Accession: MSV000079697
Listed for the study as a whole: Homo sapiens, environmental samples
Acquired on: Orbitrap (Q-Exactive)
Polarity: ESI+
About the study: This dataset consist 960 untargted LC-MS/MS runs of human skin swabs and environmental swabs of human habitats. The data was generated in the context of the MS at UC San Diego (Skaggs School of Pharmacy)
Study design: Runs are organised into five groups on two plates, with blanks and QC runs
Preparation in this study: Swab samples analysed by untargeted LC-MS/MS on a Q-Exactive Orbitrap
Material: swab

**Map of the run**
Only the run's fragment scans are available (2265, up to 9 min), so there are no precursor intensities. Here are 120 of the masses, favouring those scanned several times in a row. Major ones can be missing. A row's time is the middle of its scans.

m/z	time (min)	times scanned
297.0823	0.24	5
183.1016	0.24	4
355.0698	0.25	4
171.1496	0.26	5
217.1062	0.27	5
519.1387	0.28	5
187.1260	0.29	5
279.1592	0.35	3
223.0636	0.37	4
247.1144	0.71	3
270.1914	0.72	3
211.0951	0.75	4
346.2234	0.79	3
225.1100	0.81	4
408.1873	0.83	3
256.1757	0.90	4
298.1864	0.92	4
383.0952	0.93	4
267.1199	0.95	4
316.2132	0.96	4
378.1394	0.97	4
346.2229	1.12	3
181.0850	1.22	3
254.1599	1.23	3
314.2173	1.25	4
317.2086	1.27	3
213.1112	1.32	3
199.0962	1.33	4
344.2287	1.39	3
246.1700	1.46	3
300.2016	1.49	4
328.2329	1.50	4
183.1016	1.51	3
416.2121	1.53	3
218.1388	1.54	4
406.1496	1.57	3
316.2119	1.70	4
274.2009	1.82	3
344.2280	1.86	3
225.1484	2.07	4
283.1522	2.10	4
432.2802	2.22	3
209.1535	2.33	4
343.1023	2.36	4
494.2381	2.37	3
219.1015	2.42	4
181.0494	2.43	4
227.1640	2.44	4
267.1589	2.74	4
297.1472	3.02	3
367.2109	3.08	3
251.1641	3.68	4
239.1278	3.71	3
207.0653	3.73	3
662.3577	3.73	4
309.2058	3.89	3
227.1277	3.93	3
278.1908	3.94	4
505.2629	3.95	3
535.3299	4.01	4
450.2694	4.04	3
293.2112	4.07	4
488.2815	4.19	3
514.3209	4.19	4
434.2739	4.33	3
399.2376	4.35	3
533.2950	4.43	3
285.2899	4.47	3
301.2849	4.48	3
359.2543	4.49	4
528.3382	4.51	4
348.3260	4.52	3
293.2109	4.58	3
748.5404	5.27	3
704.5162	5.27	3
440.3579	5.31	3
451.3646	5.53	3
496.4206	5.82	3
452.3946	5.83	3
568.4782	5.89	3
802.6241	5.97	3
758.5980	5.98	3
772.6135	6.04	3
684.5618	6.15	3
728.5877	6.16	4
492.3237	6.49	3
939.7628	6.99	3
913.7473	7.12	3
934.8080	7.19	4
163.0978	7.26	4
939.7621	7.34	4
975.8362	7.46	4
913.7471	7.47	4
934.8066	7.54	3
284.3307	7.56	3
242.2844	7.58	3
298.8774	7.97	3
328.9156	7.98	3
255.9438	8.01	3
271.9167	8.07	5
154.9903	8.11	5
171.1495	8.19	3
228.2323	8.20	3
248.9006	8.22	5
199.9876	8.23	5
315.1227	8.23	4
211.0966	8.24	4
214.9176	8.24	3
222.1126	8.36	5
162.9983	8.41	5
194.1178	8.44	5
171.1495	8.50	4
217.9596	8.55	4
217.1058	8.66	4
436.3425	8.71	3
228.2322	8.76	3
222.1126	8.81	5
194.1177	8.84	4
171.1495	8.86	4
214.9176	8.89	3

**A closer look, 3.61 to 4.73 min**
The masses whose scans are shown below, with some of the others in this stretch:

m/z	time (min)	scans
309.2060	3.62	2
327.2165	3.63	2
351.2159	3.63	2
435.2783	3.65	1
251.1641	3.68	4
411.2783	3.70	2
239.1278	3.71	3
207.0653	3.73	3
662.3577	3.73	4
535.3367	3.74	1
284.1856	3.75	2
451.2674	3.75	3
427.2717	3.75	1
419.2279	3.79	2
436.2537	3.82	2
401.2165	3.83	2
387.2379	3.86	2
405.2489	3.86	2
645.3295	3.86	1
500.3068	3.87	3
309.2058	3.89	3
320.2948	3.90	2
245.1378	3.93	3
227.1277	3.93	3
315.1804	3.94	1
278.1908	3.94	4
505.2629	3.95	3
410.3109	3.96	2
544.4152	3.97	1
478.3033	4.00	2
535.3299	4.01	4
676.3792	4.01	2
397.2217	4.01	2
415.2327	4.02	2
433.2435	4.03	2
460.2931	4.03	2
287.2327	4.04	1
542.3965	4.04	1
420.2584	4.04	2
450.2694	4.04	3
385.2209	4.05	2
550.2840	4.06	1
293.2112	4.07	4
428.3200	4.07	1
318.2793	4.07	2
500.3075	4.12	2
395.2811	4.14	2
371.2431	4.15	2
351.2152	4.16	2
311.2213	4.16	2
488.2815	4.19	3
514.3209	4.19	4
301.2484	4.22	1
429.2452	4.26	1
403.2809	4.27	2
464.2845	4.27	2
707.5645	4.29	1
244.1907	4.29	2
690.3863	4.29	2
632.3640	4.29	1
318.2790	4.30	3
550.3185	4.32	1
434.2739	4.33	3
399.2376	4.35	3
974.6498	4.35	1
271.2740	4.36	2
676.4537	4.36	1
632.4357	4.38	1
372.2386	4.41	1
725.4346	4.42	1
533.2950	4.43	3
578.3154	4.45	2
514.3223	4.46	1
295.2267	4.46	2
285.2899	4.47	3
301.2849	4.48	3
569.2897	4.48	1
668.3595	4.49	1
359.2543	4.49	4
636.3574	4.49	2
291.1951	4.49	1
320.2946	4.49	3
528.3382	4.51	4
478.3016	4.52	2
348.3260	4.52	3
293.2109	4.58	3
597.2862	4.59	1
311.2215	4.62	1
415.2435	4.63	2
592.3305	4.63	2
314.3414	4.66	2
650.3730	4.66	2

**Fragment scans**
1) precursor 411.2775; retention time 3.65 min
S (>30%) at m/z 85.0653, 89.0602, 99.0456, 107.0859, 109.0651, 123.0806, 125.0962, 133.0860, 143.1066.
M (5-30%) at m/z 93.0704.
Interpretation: By mass alone: 123.0806 C8H11O+, 109.0651 C7H9O+, 107.0859 C8H11+, 93.0704 C7H9+, 89.0602 C4H9O2+, 85.0653 C5H9O+.

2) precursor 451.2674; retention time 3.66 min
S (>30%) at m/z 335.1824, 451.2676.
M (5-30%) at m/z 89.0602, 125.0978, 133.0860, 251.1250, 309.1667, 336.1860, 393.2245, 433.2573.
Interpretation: Formula candidates: C23H40NaO7+, score 0.30. Precursor loses H2O to 433.2573. By mass alone: 89.0602 C4H9O2+.

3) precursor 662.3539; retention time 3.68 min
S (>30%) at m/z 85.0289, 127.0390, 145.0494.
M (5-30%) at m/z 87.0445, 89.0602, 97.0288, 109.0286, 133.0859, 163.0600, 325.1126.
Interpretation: Formula candidates: C35H52NO11+, score 0.57. Top candidate: [M+NH4]+ of C35H48O11. If C35H52NO11+: fragment formulas: 325.1126 C12H21O10+, 163.0600 C6H11O5+, 145.0494 C6H9O4+, 127.0390 C6H7O3+, 109.0286 C6H5O2+, 97.0288 C5H5O2+, 89.0602 C4H9O2+, 87.0445 C4H7O2+, 85.0289 C4H5O2+.

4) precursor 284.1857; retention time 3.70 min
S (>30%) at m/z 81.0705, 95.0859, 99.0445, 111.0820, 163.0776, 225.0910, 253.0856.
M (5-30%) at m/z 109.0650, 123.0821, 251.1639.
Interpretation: C15H26NO4+; most likely C15H22O4 as [M+NH4]+. No structure assigned.

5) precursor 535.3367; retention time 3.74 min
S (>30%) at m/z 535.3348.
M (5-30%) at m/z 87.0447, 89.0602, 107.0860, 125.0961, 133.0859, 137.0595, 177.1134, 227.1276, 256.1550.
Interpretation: Formula candidates: C29H47N2O7+, score 0.34. By mass alone: 107.0860 C8H11+, 89.0602 C4H9O2+, 87.0447 C4H7O2+.

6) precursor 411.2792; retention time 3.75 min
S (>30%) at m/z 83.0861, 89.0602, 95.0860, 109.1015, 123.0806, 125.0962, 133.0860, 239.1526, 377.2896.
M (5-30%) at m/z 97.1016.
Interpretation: By mass alone: 109.1015 C8H13+, 97.1016 C7H13+, 95.0860 C7H11+, 89.0602 C4H9O2+, 83.0861 C6H11+.

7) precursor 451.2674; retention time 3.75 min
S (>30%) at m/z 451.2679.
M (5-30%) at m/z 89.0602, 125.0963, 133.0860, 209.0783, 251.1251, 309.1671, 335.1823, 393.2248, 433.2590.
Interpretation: Formula candidates: C23H40NaO7+, score 0.45. Precursor loses H2O to 433.2590. By mass alone: 125.0963 C8H13O+, 89.0602 C4H9O2+.

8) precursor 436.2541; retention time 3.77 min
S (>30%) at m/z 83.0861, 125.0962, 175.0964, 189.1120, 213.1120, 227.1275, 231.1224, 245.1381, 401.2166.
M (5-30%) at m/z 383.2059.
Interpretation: Tentative composition C20H38NO9+.
Peaks:
m/z 83.0861 C6H11+
m/z 125.0962 C8H13O+
m/z 175.0964 C8H15O4+
m/z 189.1120 C9H17O4+
m/z 213.1120 C11H17O4+
m/z 227.1275 C12H19O4+
m/z 231.1224 C11H19O5+
m/z 245.1381 C12H21O5+ (loss of C8H17NO4)
m/z 383.2059 C20H31O7+ (loss of 2 H2O + NH3)
m/z 401.2166 C20H33O8+ (loss of H2O + NH3)

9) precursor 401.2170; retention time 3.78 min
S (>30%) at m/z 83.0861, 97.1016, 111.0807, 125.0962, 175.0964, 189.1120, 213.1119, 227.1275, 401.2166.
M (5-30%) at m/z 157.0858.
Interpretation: Tentative composition C20H33O8+.
Peaks:
m/z 83.0861 C6H11+
m/z 97.1016 C7H13+
m/z 111.0807 C7H11O+
m/z 125.0962 C8H13O+
m/z 157.0858 C8H13O3+
m/z 175.0964 C8H15O4+
m/z 189.1120 C9H17O4+
m/z 213.1119 C11H17O4+ (loss of C9H16O4)
m/z 227.1275 C12H19O4+ (loss of C8H14O4)
m/z 401.2166 C20H33O8+ precursor

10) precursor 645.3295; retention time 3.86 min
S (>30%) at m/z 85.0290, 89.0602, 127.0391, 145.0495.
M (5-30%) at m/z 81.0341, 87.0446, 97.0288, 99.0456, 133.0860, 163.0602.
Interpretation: Tentative composition C28H53O16+. This ion alone may not settle the call.
Peaks:
m/z 81.0341 C5H5O+
m/z 85.0290 C4H5O2+
m/z 87.0446 C4H7O2+
m/z 89.0602 C4H9O2+
m/z 97.0288 C5H5O2+
m/z 127.0391 C6H7O3+
m/z 145.0495 C6H9O4+
m/z 163.0602 C6H11O5+

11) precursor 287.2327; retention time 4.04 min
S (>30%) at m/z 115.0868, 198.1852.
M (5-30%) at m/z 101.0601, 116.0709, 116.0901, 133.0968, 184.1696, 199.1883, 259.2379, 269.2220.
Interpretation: C15H31N2O3+; most likely C15H30N2O3 as [M+H]+. No structure assigned.
Peaks:
m/z 101.0601 C5H9O2+ (loss of C10H22N2O)
m/z 115.0868 C5H11N2O+ (loss of C10H20O2)
m/z 116.0709 C5H10NO2+ (loss of C10H21NO)
m/z 184.1696 C11H22NO+ (loss of C4H9NO2)
m/z 198.1852 C12H24NO+ (loss of C3H7NO2)
m/z 259.2379 C14H31N2O2+ (loss of CO)
m/z 269.2220 C15H29N2O2+ (loss of H2O)

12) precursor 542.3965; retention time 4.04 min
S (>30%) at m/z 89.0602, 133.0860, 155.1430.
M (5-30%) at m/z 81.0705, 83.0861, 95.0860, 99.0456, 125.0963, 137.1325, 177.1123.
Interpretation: Tentative composition C27H57O10+. What was isolated is the M+1 isotope of that ion.

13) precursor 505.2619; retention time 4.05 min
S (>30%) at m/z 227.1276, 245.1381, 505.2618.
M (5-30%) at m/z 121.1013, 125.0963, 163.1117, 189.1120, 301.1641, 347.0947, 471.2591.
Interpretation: C22H42NaO11+; most likely C22H42O11 as [M+Na]+. No structure assigned. This ion alone may not settle the call.
Peaks:
m/z 121.1013 C9H13+
m/z 125.0963 C8H13O+
m/z 163.1117 C11H15O+
m/z 189.1120 C9H17O4+
m/z 227.1276 C12H19O4+
m/z 245.1381 C12H21O5+
m/z 347.0947 C12H20NaO10+ (loss of C10H22O)
m/z 505.2618 C22H42NaO11+ precursor

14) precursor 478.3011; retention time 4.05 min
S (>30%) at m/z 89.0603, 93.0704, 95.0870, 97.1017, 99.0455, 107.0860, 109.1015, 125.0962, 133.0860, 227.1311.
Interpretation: Tentative composition C23H44NO9+.
Peaks:
m/z 89.0603 C4H9O2+
m/z 93.0704 C7H9+
m/z 97.1017 C7H13+
m/z 107.0860 C8H11+
m/z 109.1015 C8H13+
m/z 125.0962 C8H13O+
m/z 227.1311 C15H17NO+•

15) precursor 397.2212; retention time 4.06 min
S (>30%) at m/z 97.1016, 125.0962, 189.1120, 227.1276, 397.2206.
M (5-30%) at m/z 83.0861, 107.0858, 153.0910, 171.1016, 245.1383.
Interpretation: Tentative composition C21H33O7+. This ion alone may not settle the call.
Peaks:
m/z 83.0861 C6H11+
m/z 97.1016 C7H13+
m/z 107.0858 C8H11+
m/z 125.0962 C8H13O+
m/z 153.0910 C9H13O2+
m/z 171.1016 C9H15O3+
m/z 189.1120 C9H17O4+
m/z 227.1276 C12H19O4+ (loss of C9H14O3)
m/z 245.1383 C12H21O5+ (loss of C9H12O2)
m/z 397.2206 C21H33O7+ precursor

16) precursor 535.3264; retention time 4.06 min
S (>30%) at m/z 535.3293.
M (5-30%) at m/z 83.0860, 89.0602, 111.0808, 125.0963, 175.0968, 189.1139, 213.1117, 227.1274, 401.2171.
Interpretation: By mass alone: 125.0963 C8H13O+, 111.0808 C7H11O+, 89.0602 C4H9O2+, 83.0860 C6H11+.

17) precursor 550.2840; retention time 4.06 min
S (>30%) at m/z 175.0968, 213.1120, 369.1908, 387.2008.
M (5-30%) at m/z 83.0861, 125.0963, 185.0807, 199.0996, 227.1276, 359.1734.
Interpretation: By mass alone: 125.0963 C8H13O+, 83.0861 C6H11+.

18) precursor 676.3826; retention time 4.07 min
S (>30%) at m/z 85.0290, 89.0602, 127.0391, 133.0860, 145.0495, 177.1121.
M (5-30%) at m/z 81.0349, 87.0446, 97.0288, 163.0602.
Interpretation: Formula candidates: C40H54NO8+, score 0.15. By mass alone: 97.0288 C5H5O2+, 89.0602 C4H9O2+, 87.0446 C4H7O2+, 85.0290 C4H5O2+.

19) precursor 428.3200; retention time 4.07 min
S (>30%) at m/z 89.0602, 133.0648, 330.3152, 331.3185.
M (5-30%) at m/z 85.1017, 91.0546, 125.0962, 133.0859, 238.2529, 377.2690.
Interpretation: C20H46NO8+; most likely C20H42O8 as [M+NH4]+. No structure assigned. A better scan would help confirm this.
Peaks:
m/z 85.1017 C6H13+
m/z 89.0602 C4H9O2+
m/z 91.0546 C7H7+
m/z 125.0962 C8H13O+
m/z 133.0648 C9H9O+

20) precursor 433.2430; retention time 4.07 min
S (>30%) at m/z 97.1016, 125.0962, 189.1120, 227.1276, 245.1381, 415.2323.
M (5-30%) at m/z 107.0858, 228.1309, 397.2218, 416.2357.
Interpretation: Likely magnesium adduct ion: MgC18H39N3O5S+.

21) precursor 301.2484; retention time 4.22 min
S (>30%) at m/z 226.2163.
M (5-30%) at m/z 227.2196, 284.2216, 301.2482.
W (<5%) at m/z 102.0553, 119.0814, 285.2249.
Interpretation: C16H33N2O3+; most likely C16H32N2O3 as [M+H]+. No structure assigned.
Candidates for C16H32N2O3 [M+H]+, with the chance of each:
2-[2-(dodecanoylamino)ethylamino]acetic acid, CCCCCCCCCCCC(=O)NCCNCC(=O)O (0.15)
not listed (0.85)
Peaks:
m/z 226.2163 C14H28NO+ (loss of C2H5NO2)
m/z 284.2216 C16H30NO3+ (loss of NH3)
m/z 301.2482 C16H33N2O3+ precursor

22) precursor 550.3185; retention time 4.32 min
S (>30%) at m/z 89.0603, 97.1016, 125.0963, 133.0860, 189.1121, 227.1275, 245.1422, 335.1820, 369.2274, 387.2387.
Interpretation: The ion is C24H49NNaO11+. This ion alone may not settle the call.
Peaks:
m/z 89.0603 C4H9O2+
m/z 97.1016 C7H13+
m/z 125.0963 C8H13O+
m/z 189.1121 C9H17O4+
m/z 227.1275 C12H19O4+
m/z 245.1422 C15H19NO2+•

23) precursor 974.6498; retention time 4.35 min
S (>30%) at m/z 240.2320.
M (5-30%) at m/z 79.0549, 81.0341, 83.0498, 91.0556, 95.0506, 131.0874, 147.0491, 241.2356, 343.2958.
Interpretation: By mass alone: 83.0498 C5H7O+, 81.0341 C5H5O+, 79.0549 C6H7+.

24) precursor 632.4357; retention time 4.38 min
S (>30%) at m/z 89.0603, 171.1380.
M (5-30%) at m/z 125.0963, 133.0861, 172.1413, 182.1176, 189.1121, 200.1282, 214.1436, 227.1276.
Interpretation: Formula candidates: C33H62NO10+, score 0.60. Top candidate: [M+NH4]+ of C33H58O10. If C33H62NO10+: fragment formulas: 227.1276 C12H19O4+, 214.1436 C11H20NO3+, 200.1282 C10H18NO3+, 189.1121 C9H17O4+, 182.1176 C10H16NO2+, 171.1380 C10H19O2+, 125.0963 C8H13O+, 89.0603 C4H9O2+.

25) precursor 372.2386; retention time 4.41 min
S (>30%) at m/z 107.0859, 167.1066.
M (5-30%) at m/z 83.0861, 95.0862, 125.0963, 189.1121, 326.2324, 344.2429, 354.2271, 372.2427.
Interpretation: The ion is C19H34NO6+.
Peaks:
m/z 83.0861 C6H11+
m/z 95.0862 C7H11+
m/z 107.0859 C8H11+
m/z 125.0963 C8H13O+
m/z 167.1066 C10H15O2+
m/z 189.1121 C9H17O4+ (loss of C10H17NO2)
m/z 326.2324 C18H32NO4+ (loss of CH2O2)
m/z 344.2429 C18H34NO5+ (loss of CO)
m/z 354.2271 C19H32NO5+ (loss of H2O)
m/z 372.2427 C19H34NO6+ precursor

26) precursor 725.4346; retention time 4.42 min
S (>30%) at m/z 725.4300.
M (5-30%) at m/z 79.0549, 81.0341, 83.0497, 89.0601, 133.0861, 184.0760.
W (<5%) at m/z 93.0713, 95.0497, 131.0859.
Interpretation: By mass alone: 131.0859 C10H11+, 95.0497 C6H7O+, 89.0601 C4H9O2+, 83.0497 C5H7O+, 81.0341 C5H5O+, 79.0549 C6H7+.

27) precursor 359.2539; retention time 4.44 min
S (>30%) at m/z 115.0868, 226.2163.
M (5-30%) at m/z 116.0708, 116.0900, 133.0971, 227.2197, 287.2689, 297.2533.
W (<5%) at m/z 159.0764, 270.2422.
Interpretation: Tentative composition C18H35N2O5+. This ion alone may not settle the call.
Peaks:
m/z 115.0868 C5H11N2O+
m/z 116.0708 C5H10NO2+
m/z 226.2163 C14H28NO+ (loss of C4H7NO4)
m/z 270.2422 C16H32NO2+ (loss of C2H3NO3)
m/z 287.2689 C16H35N2O2+ (loss of C2O3)
m/z 297.2533 C17H33N2O2+ (loss of CH2O3)

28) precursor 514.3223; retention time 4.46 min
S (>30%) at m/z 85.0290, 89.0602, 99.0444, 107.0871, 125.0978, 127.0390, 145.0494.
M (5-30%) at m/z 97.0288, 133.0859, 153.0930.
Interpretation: Tentative composition C23H48NO11+.
Peaks:
m/z 85.0290 C4H5O2+
m/z 89.0602 C4H9O2+
m/z 97.0288 C5H5O2+
m/z 99.0444 C5H7O2+
m/z 127.0390 C6H7O3+
m/z 145.0494 C6H9O4+

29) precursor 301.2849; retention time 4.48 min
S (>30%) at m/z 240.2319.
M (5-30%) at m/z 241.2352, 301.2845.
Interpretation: Likely lauramidopropyl dimethylamine oxide, CCCCCCCCCCCC(=O)NCCC[N+](C)(C)[O-] or a close isomer (C17H36N2O2, [M+H]+). Class: Fatty Acyls.
Peaks:
m/z 240.2319 C15H30NO+ (loss of C2H7NO)
m/z 301.2845 C17H37N2O2+ precursor

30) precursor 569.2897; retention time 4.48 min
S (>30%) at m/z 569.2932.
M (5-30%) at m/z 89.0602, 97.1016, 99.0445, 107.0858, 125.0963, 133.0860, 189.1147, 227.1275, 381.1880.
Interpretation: Tentative composition C27H46NaO11+. This ion alone may not settle the call.
Peaks:
m/z 89.0602 C4H9O2+
m/z 97.1016 C7H13+
m/z 99.0445 C5H7O2+
m/z 107.0858 C8H11+
m/z 125.0963 C8H13O+
m/z 227.1275 C12H19O4+
m/z 381.1880 C18H30NaO7+ (loss of C9H16O4)
m/z 569.2932 C27H46NaO11+ precursor

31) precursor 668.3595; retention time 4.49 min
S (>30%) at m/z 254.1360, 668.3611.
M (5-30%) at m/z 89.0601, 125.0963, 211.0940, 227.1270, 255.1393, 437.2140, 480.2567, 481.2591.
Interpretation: C32H55NNaO12+; most likely C32H55NO12 as [M+Na]+. No structure assigned. This ion alone may not settle the call.
Peaks:
m/z 89.0601 C4H9O2+
m/z 125.0963 C8H13O+
m/z 211.0940 C9H16NaO4+
m/z 227.1270 C10H20NaO4+
m/z 254.1360 C11H21NNaO4+
m/z 437.2140 C21H34NaO8+
m/z 480.2567 C23H39NNaO8+ (loss of C9H16O4)
m/z 668.3611 C32H55NNaO12+ precursor

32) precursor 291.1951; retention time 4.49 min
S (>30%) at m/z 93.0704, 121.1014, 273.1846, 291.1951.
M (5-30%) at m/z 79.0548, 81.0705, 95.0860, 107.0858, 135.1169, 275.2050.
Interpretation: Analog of FA 18:4; mass difference +13.9793, +O -H2. Ion C18H27O3+, neutral C18H26O3. The formula is firmer than the structure.
Peaks:
m/z 79.0548 C6H7+
m/z 81.0705 C6H9+
m/z 93.0704 C7H9+ (loss of C11H18O3)
m/z 95.0860 C7H11+ (loss of C11H16O3)
m/z 107.0858 C8H11+ (loss of C10H16O3)
m/z 121.1014 C9H13+ (loss of C9H14O3)
m/z 135.1169 C10H15+ (loss of C8H12O3)
m/z 273.1846 C18H25O2+ (loss of H2O)
m/z 291.1951 C18H27O3+ precursor

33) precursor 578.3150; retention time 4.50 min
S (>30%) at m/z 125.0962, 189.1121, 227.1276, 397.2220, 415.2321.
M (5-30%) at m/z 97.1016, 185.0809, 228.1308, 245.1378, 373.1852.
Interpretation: Tentative composition C27H48NO12+.
Peaks:
m/z 97.1016 C7H13+
m/z 125.0962 C8H13O+
m/z 185.0809 C9H13O4+
m/z 189.1121 C9H17O4+
m/z 227.1276 C12H19O4+
m/z 245.1378 C12H21O5+
m/z 373.1852 C18H29O8+
m/z 397.2220 C21H33O7+ (loss of C6H15NO5)
m/z 415.2321 C21H35O8+ (loss of C6H13NO4)

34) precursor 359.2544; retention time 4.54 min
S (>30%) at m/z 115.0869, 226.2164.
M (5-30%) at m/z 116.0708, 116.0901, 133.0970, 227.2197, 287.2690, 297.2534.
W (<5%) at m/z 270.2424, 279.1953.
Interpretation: Formula candidates: C18H35N2O5+, score 0.54. Top candidate: [M+H]+ of C18H34N2O5. If C18H35N2O5+: fragments: 297.2534 C17H33N2O2+, 287.2690 C16H35N2O2+, 279.1953 C17H27O3+, 270.2424 C16H32NO2+, 226.2164 C14H28NO+, 116.0708 C5H10NO2+, 115.0869 C5H11N2O+.

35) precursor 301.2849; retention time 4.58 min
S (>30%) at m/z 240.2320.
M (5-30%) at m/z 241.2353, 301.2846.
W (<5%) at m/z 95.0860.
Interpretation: Likely lauramidopropyl dimethylamine oxide, CCCCCCCCCCCC(=O)NCCC[N+](C)(C)[O-] or a close isomer (C17H36N2O2, [M+H]+). Class: Fatty Acyls.
Peaks:
m/z 240.2320 C15H30NO+ (loss of C2H7NO)
m/z 301.2846 C17H37N2O2+ precursor

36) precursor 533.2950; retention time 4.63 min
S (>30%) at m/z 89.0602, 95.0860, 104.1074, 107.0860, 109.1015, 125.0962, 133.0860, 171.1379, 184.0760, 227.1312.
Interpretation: By mass alone: 109.1015 C8H13+, 107.0860 C8H11+, 104.1074 C5H14NO+, 95.0860 C7H11+, 89.0602 C4H9O2+.

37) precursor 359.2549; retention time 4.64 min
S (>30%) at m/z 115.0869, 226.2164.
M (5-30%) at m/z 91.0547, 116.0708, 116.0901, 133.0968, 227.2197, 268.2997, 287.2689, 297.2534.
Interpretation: Formula candidates: C18H35N2O5+, score 0.13. By mass alone: 116.0708 C5H10NO2+, 115.0869 C5H11N2O+, 91.0547 C7H7+.

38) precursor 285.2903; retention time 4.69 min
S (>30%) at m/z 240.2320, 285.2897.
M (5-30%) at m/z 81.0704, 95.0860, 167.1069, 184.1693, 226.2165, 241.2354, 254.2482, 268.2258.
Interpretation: Likely N-[3-(Dimethylamino)propyl]dodecanamide, CCCCCCCCCCCC(=O)NCCCN(C)C or a close isomer (C17H36N2O, [M+H]+).
Peaks:
m/z 81.0704 C6H9+
m/z 95.0860 C7H11+
m/z 184.1693 C11H22NO+ (loss of C6H15N)
m/z 226.2165 C14H28NO+ (loss of C3H9N)
m/z 240.2320 C15H30NO+ (loss of C2H7N)
m/z 254.2482 C16H32NO+ (loss of CH5N)
m/z 285.2897 C17H37N2O+ precursor

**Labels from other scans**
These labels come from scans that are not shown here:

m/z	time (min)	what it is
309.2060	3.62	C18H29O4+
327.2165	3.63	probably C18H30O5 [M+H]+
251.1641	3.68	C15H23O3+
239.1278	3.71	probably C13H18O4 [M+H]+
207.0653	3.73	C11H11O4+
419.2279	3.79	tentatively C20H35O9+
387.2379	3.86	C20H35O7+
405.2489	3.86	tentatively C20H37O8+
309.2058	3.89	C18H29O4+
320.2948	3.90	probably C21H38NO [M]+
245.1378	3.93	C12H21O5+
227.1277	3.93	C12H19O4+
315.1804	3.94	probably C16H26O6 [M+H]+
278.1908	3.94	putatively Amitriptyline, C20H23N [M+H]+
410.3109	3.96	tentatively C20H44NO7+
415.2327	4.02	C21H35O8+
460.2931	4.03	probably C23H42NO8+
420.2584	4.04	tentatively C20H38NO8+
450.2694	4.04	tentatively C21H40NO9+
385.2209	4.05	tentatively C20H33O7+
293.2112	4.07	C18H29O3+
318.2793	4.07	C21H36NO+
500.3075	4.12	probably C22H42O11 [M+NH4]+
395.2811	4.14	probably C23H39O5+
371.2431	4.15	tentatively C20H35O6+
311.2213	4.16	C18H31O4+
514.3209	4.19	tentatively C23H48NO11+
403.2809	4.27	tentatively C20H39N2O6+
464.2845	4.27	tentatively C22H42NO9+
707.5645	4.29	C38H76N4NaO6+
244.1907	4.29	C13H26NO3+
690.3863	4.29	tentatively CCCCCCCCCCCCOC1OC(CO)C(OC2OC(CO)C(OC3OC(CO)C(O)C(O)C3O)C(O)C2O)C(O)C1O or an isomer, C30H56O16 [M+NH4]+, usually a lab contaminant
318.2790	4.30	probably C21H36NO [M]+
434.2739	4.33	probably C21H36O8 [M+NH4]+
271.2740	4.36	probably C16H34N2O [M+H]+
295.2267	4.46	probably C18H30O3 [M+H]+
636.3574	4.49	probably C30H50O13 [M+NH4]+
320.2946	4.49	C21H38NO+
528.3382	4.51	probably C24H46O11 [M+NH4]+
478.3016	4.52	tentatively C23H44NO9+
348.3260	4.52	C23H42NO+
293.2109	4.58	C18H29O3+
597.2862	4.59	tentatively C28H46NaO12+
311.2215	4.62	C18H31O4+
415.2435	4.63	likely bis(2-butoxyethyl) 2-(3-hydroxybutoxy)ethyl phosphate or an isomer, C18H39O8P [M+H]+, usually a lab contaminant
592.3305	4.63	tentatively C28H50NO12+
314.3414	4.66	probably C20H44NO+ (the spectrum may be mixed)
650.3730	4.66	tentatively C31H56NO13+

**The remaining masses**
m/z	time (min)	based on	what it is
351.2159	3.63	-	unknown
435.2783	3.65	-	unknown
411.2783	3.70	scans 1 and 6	unknown
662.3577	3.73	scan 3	unknown
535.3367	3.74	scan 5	unknown
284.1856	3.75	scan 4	probably C15H22O4 [M+NH4]+
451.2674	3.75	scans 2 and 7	unknown
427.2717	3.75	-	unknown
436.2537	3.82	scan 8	tentatively C20H38NO9+
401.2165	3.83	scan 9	tentatively C20H33O8+
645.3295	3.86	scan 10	tentatively C28H53O16+
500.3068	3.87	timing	probably [M+NH4]+ of the molecule that gives 505.2629 (C22H42O11)
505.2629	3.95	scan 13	probably C22H42O11 [M+Na]+
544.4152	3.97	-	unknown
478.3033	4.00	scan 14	tentatively C23H44NO9+
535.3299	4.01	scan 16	unknown
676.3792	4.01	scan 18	unknown
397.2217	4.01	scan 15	tentatively C21H33O7+
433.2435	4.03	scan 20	probably a magnesium adduct ion
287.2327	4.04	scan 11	probably C15H30N2O3 [M+H]+
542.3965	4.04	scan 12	perhaps an isotope peak of C27H57O10+
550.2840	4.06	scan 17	unknown
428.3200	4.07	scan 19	probably C20H42O8 [M+NH4]+
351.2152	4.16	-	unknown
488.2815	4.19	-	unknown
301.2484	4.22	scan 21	probably C16H32N2O3 [M+H]+
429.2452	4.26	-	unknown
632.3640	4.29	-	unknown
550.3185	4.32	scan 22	probably C24H49NNaO11+
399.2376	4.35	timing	probably [M+H-H2O]+ of the molecule that gives 434.2739 (C21H36O8)
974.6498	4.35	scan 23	unknown
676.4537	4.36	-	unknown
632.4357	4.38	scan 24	unknown
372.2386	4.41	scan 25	C19H34NO6+
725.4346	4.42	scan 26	unknown
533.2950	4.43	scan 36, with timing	probably [M+Na]+ of the molecule that gives 528.3382 (C24H46O11)
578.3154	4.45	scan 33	tentatively C27H48NO12+
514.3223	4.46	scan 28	tentatively C23H48NO11+
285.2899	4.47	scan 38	likely N-[3-(Dimethylamino)propyl]dodecanamide or an isomer, C17H36N2O [M+H]+, usually a lab contaminant
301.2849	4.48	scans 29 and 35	likely lauramidopropyl dimethylamine oxide or an isomer, C17H36N2O2 [M+H]+, usually a lab contaminant
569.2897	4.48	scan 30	tentatively C27H46NaO11+
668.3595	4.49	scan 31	probably C32H55NO12 [M+Na]+
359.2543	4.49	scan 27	tentatively C18H35N2O5+
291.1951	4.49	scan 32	C18H27O3+

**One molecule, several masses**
- At 3.95 min, 2 masses probably come from one molecule, C22H42O11: 505.2629 [M+Na]+ and 500.3068 [M+NH4]+.
- At 4.33 min, 2 masses probably come from one molecule, C21H36O8: 434.2739 [M+NH4]+ and 399.2376 [M+H-H2O]+.
- At 4.51 min, 2 masses probably come from one molecule, C24H46O11: 528.3382 [M+NH4]+ and 533.2950 [M+Na]+.